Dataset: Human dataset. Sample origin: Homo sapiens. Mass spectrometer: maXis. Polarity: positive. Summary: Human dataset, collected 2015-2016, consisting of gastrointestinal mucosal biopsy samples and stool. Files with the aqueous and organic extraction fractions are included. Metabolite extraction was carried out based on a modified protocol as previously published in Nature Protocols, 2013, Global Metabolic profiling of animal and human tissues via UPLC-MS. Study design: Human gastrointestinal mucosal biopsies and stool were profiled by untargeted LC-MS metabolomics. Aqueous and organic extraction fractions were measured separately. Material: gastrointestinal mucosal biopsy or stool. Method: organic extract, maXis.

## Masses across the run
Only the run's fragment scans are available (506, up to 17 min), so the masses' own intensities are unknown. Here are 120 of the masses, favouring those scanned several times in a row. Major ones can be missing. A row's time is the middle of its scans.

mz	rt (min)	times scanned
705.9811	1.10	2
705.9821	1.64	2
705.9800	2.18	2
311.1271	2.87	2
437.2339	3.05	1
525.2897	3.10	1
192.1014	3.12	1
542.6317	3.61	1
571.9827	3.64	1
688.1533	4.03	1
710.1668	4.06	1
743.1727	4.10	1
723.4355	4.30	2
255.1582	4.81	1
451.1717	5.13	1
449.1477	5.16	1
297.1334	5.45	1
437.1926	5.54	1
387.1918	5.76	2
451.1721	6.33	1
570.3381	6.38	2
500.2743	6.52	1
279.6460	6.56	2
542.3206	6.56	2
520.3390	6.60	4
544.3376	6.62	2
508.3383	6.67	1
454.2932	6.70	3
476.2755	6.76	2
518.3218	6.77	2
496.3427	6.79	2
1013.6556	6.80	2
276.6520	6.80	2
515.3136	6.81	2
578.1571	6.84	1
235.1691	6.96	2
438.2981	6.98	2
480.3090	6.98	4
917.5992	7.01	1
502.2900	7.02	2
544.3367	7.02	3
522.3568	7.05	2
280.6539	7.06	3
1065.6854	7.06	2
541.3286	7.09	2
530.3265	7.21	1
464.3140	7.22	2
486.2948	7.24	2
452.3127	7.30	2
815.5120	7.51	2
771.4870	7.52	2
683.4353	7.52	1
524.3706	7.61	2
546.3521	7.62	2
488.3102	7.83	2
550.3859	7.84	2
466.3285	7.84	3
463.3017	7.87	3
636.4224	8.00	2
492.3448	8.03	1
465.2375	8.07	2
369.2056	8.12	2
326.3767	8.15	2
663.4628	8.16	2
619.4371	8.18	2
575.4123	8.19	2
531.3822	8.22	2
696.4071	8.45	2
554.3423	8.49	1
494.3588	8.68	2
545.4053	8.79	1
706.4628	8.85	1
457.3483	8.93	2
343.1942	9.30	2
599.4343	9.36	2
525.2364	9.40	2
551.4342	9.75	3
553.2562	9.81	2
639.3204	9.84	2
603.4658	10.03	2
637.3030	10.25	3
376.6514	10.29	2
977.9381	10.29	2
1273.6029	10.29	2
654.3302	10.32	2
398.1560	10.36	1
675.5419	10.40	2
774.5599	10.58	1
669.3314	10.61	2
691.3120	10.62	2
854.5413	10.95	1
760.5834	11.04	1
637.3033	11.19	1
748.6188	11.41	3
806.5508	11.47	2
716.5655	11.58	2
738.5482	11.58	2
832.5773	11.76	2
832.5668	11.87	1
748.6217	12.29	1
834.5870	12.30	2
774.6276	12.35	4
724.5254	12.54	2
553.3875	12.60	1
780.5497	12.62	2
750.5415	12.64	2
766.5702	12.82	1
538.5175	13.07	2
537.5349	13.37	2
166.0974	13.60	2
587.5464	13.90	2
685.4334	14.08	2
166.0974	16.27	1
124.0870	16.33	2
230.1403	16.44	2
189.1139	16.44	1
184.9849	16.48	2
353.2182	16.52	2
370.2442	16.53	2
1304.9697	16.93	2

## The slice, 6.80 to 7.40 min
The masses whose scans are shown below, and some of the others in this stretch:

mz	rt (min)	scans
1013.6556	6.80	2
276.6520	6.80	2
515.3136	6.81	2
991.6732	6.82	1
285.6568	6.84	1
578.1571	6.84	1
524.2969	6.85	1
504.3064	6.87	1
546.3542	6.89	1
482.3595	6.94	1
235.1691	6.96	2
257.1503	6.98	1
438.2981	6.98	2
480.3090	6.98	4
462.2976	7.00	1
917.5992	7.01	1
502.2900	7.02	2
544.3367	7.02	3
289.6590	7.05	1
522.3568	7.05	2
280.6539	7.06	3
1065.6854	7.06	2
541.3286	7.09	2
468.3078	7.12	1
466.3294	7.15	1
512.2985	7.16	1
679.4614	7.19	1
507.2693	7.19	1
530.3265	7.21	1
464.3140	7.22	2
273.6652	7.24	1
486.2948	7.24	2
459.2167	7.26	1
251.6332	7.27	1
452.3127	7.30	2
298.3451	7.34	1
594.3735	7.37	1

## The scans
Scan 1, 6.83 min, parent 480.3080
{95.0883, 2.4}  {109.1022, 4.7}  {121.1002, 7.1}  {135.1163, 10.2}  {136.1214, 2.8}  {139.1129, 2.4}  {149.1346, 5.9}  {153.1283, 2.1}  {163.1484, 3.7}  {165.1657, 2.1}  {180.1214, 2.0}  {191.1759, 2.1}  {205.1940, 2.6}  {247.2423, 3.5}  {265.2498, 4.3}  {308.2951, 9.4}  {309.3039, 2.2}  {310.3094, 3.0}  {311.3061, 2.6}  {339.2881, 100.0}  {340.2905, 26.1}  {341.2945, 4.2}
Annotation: Lipid: LPE 18:1 (C23H46NO7P, [M+H]+).
Peaks:
- 339.2881 C21H39O3+
- 308.2951 C20H38NO+
- 265.2498 C18H33O+
- 135.1163 C10H15+
- 121.1002 C9H13+
- 109.1022 C8H13+

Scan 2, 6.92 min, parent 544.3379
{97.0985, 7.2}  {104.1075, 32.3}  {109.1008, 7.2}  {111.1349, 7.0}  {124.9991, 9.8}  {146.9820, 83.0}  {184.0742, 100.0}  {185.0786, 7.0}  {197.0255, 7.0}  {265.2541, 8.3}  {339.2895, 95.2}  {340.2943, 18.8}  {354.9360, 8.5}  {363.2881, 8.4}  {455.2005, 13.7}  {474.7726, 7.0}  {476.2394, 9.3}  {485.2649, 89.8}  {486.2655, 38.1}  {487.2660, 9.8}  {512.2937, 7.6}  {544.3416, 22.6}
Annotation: Composition C26H52NNaO7P+; not identified further. Likely class: Glycerophospholipids.
Peaks:
- 544.3416 C26H52NNaO7P+ precursor
- 485.2649 C23H43NaO7P+ loss of C3H9N
- 339.2895 C21H39O3+
- 265.2541 C18H33O+
- 146.9820 C2H5NaO4P+
- 109.1008 C8H13+
- 104.1075 C5H14NO+

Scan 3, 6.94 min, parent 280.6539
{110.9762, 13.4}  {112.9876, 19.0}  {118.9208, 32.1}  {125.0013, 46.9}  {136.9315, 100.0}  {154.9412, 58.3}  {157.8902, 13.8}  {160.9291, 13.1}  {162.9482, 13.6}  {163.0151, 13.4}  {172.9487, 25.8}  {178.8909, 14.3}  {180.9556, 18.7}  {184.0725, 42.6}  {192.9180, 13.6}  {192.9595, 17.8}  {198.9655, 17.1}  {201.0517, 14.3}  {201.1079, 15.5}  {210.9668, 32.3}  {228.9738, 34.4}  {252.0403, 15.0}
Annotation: Reads as inorganic or metal-containing ion.

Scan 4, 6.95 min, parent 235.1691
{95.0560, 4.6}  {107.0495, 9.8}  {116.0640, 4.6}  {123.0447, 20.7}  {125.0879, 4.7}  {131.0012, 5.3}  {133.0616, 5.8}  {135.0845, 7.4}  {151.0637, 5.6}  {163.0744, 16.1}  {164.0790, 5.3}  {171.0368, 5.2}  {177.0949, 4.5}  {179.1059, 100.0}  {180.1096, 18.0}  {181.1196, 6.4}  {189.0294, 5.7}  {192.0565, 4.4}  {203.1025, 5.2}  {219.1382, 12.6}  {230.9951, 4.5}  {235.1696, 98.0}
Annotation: Ion C15H23O2+, likely [M+H]+ of C15H22O2; structure open.
Peaks:
- 235.1696 C15H23O2+ precursor
- 219.1382 C14H19O2+ loss of CH4
- 179.1059 C11H15O2+ loss of C4H8
- 163.0744 C10H11O2+ loss of C5H12
- 123.0447 C7H7O2+
- 107.0495 C7H7O+

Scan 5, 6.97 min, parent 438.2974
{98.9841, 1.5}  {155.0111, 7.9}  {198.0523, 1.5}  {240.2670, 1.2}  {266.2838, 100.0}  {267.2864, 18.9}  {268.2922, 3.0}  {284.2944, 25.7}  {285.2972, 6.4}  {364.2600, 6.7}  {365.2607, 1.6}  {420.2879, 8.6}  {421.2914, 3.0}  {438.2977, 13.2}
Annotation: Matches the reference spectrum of LPE O-16:1: C21H44NO6P, ion [M+H]+. Double-bond position and branching are not determined. (ether lysophosphatidylethanolamine).
Peaks:
- 438.2977 C21H45NO6P+ precursor
- 420.2879 C21H43NO5P+ loss of H2O
- 364.2600 C18H39NO4P+ loss of C3H6O2
- 284.2944 C18H38NO+
- 266.2838 C18H36N+
- 198.0523 C5H13NO5P+
- 98.9841 H4O4P+

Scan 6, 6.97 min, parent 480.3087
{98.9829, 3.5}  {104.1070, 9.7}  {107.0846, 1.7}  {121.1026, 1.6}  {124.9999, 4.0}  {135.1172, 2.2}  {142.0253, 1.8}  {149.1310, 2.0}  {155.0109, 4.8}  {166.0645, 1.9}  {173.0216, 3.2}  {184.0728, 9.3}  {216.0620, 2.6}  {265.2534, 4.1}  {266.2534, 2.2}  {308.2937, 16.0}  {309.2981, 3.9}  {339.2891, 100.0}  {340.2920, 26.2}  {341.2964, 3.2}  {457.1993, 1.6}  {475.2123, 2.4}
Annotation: Composition C23H47NO7P+; not identified further. Likely class: Glycerophospholipids.
Peaks:
- 339.2891 C21H39O3+
- 308.2937 C20H38NO+
- 265.2534 C18H33O+
- 124.9999 C2H6O4P+
- 104.1070 C5H14NO+

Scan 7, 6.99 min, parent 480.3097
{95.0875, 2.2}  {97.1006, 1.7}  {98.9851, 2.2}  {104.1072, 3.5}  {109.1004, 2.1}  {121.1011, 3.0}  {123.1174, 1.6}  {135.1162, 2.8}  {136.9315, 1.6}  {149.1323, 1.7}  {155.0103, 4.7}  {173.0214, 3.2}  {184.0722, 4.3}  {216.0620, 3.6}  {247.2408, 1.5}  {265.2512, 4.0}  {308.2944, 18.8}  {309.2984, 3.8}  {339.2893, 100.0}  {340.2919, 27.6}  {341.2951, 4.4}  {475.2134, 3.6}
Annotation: Lipid: LPE 18:1 (C23H46NO7P, [M+H]+).
Peaks:
- 339.2893 C21H39O3+
- 308.2944 C20H38NO+
- 155.0103 C3H8O5P+

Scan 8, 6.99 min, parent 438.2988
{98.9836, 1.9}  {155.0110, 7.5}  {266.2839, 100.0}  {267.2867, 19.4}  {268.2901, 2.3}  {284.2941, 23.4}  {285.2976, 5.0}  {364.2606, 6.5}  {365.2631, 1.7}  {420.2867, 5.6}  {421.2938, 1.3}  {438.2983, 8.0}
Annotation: LPE O-16:1, C21H44NO6P, [M+H]+ (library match). Double-bond position and branching are not determined. Belongs to ether lysophosphatidylethanolamine.
Peaks:
- 438.2983 C21H45NO6P+ precursor
- 420.2867 C21H43NO5P+ loss of H2O
- 364.2606 C18H39NO4P+ loss of C3H6O2
- 284.2941 C18H38NO+
- 266.2839 C18H36N+
- 98.9836 H4O4P+

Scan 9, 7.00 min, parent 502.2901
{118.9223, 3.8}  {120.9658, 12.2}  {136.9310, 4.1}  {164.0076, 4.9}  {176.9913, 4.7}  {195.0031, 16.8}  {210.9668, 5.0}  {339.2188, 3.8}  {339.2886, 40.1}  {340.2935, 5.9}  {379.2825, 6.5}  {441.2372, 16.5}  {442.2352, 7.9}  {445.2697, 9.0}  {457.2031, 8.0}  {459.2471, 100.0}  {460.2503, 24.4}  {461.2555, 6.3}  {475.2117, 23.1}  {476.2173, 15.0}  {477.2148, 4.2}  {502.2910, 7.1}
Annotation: Elutes with scan 1, and the two masses fit one molecule, C23H46NO7P, as [M+H]+ there and [M+Na]+ here. Level 3: C23H46NO7P | [M+Na]+ | LPE 18:1 or isomer. Double-bond position and branching are not determined. Class: lysophosphatidylethanolamine.
Peaks:
- 502.2910 C23H46NNaO7P+ precursor
- 459.2471 C21H41NaO7P+ loss of C2H5N
- 442.2352 C20H38NNaO6P+ loss of C3H8O
- 441.2372 C21H39NaO6P+ loss of C2H7NO
- 379.2825 C21H40NaO4+
- 176.9913 C3H7NaO5P+
- 164.0076 C2H8NNaO4P+

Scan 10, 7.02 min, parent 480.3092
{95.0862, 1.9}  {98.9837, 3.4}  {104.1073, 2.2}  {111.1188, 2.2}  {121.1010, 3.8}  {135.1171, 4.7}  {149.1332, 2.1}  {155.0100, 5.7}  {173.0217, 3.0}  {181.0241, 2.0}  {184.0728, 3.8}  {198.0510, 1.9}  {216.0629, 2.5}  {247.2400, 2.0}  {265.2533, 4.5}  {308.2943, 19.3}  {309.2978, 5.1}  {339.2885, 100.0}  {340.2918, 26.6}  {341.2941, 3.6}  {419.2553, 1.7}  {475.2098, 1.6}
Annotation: Level 3: LPE 18:1 | C23H46NO7P | [M+H]+. The chain is known only by its carbons and double bonds.
Peaks:
- 339.2885 C21H39O3+
- 308.2943 C20H38NO+
- 265.2533 C18H33O+
- 155.0100 C3H8O5P+
- 135.1171 C10H15+

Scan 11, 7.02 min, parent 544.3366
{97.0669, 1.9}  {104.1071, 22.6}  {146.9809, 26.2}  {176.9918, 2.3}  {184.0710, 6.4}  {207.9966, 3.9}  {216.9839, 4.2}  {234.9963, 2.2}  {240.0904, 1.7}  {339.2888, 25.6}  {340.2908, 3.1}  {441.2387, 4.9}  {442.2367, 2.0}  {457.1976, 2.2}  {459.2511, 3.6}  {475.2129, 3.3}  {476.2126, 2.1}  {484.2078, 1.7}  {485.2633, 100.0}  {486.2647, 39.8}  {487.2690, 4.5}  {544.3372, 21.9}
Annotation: Composition C26H52NNaO7P+; not identified further. Likely class: Glycerophospholipids.
Peaks:
- 544.3372 C26H52NNaO7P+ precursor
- 485.2633 C23H43NaO7P+ loss of C3H9N
- 146.9809 C2H5NaO4P+
- 104.1071 C5H14NO+

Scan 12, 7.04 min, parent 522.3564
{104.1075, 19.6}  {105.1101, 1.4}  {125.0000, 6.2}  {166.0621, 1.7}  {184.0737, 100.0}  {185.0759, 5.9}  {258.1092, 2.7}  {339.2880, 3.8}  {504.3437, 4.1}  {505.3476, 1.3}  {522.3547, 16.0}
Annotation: LPC 18:1, C26H52NO7P, [M+H]+; lysophosphatidylcholine by its class-specific fragments. Double-bond position and branching are not determined.
Peaks:
- 522.3547 C26H53NO7P+ precursor
- 504.3437 C26H51NO6P+ loss of H2O
- 125.0000 C2H6O4P+
- 104.1075 C5H14NO+

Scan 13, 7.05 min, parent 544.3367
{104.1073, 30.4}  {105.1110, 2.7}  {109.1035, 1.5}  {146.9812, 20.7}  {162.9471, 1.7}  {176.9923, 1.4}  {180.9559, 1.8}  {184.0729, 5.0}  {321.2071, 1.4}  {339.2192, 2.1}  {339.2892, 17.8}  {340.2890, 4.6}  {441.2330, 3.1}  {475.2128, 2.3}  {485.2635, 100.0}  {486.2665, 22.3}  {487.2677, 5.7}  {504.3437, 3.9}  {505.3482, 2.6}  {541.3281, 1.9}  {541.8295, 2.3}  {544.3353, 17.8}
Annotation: Appears at about the same time as scan 12, and the two masses fit one molecule, C26H52NO7P, as [M+H]+ there and [M+Na]+ here. The ion is then C26H52NNaO7P+.
Peaks:
- 544.3353 C26H52NNaO7P+ precursor
- 485.2635 C23H43NaO7P+ loss of C3H9N
- 339.2892 C21H39O3+
- 146.9812 C2H5NaO4P+
- 104.1073 C5H14NO+

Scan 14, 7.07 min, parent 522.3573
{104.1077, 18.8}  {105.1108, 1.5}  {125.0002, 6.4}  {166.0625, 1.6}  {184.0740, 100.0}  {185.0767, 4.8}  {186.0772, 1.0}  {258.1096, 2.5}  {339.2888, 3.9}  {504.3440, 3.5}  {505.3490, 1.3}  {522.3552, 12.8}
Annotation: Composition C26H53NO7P+; not identified further. Likely class: Glycerophospholipids.
Peaks:
- 522.3552 C26H53NO7P+ precursor
- 125.0002 C2H6O4P+
- 104.1077 C5H14NO+

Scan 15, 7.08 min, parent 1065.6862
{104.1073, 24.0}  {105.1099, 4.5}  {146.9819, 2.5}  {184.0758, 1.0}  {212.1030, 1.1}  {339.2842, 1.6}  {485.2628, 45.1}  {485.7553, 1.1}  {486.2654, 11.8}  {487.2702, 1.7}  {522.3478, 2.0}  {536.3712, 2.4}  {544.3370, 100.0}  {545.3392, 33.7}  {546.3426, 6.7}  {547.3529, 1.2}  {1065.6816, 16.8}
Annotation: Elutes with scan 12, and together they fit one molecule, C26H52NO7P, as [M+H]+ there and [2M+Na]+ here. The ion is then C52H104N2NaO14P2+.

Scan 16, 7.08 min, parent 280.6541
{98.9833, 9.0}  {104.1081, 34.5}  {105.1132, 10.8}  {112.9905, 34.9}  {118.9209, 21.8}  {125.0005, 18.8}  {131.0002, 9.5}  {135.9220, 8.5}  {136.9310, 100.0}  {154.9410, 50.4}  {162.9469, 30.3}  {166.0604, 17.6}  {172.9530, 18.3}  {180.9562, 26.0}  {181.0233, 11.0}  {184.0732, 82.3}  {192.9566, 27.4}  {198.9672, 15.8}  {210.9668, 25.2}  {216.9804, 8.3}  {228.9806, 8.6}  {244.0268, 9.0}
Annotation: Reads as inorganic or metal-containing ion.

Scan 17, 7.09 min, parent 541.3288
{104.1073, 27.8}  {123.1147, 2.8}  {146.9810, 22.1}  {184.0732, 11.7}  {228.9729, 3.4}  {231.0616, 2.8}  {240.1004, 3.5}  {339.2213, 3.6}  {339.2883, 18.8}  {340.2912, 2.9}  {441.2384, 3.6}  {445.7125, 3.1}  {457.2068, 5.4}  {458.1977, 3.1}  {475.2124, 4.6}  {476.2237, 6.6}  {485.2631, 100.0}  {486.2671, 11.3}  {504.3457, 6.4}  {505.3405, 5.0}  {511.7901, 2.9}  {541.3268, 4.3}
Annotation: Precursor loses C4H8 to 485.2631. Low-mass fragments fit 104.1073 C5H14NO+. Commonly read as 104.1073 (choline), though other structures fit. Formula: undetermined. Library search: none.

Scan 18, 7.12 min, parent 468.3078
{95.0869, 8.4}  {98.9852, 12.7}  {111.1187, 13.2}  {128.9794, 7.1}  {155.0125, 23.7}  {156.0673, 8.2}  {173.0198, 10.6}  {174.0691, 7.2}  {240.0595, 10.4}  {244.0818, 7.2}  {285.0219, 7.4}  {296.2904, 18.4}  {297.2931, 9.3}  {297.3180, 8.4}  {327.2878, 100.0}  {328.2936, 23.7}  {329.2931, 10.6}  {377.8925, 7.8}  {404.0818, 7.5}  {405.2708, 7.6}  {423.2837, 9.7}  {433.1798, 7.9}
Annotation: [M+H]+ of LPE 17:0, C22H46NO7P (rule-based lipid annotation). Branching and the place of the chain on the backbone are not determined.
Peaks:
- 423.2837 C21H44O6P+ loss of CH3NO
- 327.2878 C20H39O3+
- 173.0198 C3H10O6P+
- 98.9852 H4O4P+

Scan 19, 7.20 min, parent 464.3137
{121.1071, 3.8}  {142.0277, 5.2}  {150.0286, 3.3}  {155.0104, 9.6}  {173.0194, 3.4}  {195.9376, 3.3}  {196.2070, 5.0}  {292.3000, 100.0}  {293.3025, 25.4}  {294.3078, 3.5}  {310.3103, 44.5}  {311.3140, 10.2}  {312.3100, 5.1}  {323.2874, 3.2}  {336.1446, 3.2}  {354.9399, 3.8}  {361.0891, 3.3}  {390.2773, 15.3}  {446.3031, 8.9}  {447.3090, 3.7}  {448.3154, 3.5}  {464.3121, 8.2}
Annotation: Tentative: LPE O-18:2 (C23H46NO6P, [M+H]+). (ether lysophosphatidylethanolamine).
Peaks:
- 464.3121 C23H47NO6P+ precursor
- 446.3031 C23H45NO5P+ loss of H2O
- 390.2773 C20H41NO4P+ loss of C3H6O2
- 310.3103 C20H40NO+
- 292.3000 C20H38N+
- 173.0194 C3H10O6P+
- 155.0104 C3H8O5P+

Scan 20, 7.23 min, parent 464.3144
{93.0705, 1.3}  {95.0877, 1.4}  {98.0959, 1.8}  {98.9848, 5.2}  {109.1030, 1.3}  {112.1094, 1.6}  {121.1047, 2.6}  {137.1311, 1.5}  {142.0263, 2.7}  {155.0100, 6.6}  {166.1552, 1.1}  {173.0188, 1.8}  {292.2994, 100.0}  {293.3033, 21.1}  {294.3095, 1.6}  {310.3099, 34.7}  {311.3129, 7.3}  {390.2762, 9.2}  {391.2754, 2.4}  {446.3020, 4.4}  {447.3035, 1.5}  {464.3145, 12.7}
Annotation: C23H46NO6P, seen as [M+H]+: LPE O-18:2. The chain is known only by its carbons and double bonds. (ether lysophosphatidylethanolamine).
Peaks:
- 464.3145 C23H47NO6P+ precursor
- 446.3020 C23H45NO5P+ loss of H2O
- 390.2762 C20H41NO4P+ loss of C3H6O2
- 310.3099 C20H40NO+
- 292.2994 C20H38N+
- 155.0100 C3H8O5P+

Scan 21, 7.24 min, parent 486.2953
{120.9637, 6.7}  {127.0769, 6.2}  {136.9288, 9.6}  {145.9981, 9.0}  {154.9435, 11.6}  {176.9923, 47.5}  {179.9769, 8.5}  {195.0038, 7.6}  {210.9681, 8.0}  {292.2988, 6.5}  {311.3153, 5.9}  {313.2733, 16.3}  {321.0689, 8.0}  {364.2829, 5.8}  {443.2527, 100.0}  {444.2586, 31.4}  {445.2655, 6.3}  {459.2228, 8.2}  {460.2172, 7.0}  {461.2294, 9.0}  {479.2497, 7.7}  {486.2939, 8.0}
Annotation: Elutes with scan 20, and together they fit one molecule, C23H46NO6P, as [M+H]+ there and [M+Na]+ here. A weak lead: LPE O-18:2, C23H46NO6P, [M+Na]+.
Peaks:
- 486.2939 C23H46NNaO6P+ precursor
- 445.2655 C21H43NaO6P+ loss of C2H3N
- 443.2527 C21H41NaO6P+ loss of C2H5N
- 313.2733 C19H37O3+
- 176.9923 C3H7NaO5P+
- 145.9981 C2H6NNaO3P+

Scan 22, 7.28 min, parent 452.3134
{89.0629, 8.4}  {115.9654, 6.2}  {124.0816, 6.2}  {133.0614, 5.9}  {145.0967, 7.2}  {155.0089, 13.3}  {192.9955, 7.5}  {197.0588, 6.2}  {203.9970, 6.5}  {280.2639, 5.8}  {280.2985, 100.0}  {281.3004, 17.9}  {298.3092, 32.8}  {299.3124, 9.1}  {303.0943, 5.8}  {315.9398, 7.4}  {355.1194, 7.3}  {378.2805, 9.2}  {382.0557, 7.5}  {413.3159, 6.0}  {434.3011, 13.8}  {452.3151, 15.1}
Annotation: Best ion formula, uncertain: C22H47NO6P+.
Peaks:
- 452.3151 C22H47NO6P+ precursor
- 434.3011 C22H45NO5P+ loss of H2O
- 298.3092 C19H40NO+
- 280.2985 C19H38N+
- 280.2639 C18H34NO+
- 155.0089 C3H8O5P+

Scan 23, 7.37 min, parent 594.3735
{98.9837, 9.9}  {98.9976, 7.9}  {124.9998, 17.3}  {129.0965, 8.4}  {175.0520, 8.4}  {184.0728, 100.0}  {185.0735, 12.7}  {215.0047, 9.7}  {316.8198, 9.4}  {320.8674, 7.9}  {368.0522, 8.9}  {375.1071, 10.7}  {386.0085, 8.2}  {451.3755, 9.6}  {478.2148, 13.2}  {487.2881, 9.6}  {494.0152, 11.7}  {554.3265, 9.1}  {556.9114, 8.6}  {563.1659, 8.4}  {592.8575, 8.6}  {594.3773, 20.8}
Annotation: Composition C29H57NO9P+; not identified further. Likely class: Glycerophospholipids.
Peaks:
- 594.3773 C29H57NO9P+ precursor
- 451.3755 C28H51O4+
- 175.0520 C7H12O3P+
- 124.9998 C2H6O4P+
- 98.9837 H4O4P+

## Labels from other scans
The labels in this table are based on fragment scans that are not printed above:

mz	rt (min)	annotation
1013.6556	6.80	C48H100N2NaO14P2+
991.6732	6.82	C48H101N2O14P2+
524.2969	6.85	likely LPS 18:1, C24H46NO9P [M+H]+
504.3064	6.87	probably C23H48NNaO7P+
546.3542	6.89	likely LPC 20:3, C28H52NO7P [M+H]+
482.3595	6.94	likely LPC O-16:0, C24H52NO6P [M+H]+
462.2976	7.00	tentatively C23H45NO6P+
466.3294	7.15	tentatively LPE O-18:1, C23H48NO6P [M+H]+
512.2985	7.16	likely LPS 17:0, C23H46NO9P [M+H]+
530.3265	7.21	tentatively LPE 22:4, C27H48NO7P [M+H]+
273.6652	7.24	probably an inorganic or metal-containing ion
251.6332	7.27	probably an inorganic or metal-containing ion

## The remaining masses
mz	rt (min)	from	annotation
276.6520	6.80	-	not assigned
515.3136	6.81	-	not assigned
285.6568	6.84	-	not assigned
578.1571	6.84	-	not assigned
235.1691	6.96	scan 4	probably C15H22O2 [M+H]+
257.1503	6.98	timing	probably [M+Na]+ of the molecule that gives 235.1691 (C15H22O2)
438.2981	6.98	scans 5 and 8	putatively LPE O-16:1, C21H44NO6P [M+H]+
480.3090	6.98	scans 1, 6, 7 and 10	LPE 18:1, C23H46NO7P [M+H]+
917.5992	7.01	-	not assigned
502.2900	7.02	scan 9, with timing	probably [M+Na]+ of the molecule that gives 480.3090 (LPE 18:1)
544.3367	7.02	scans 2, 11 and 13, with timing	probably [M+Na]+ of the molecule that gives 522.3568 (LPC 18:1)
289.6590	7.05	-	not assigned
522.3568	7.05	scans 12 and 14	LPC 18:1, C26H52NO7P [M+H]+
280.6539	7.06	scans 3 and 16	probably an inorganic or metal-containing ion
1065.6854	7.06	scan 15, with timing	probably [2M+Na]+ of the molecule that gives 522.3568 (LPC 18:1)
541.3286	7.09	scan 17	not assigned
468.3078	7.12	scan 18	LPE 17:0, C22H46NO7P [M+H]+
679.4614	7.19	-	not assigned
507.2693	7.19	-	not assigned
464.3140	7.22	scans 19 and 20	putatively LPE O-18:2, C23H46NO6P [M+H]+
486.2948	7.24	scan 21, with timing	probably [M+Na]+ of the molecule that gives 464.3140 (putatively LPE O-18:2)
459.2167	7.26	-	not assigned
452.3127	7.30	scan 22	tentatively C22H47NO6P+
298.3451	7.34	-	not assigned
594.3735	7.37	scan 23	C29H57NO9P+

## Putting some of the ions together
- At 6.96 min, 2 masses probably come from one molecule, C15H22O2: 235.1691 [M+H]+ and 257.1503 [M+Na]+.
- At 6.98 min, 2 masses probably come from one molecule, LPE 18:1 (C23H46NO7P): 480.3090 [M+H]+ and 502.2900 [M+Na]+.
- At 7.05 min, 3 masses probably come from one molecule, LPC 18:1 (C26H52NO7P): 522.3568 [M+H]+, 544.3367 [M+Na]+ and 1065.6854 [2M+Na]+.
- At 7.22 min, 2 masses probably come from one molecule, putatively LPE O-18:2 (C23H46NO6P): 464.3140 [M+H]+ and 486.2948 [M+Na]+.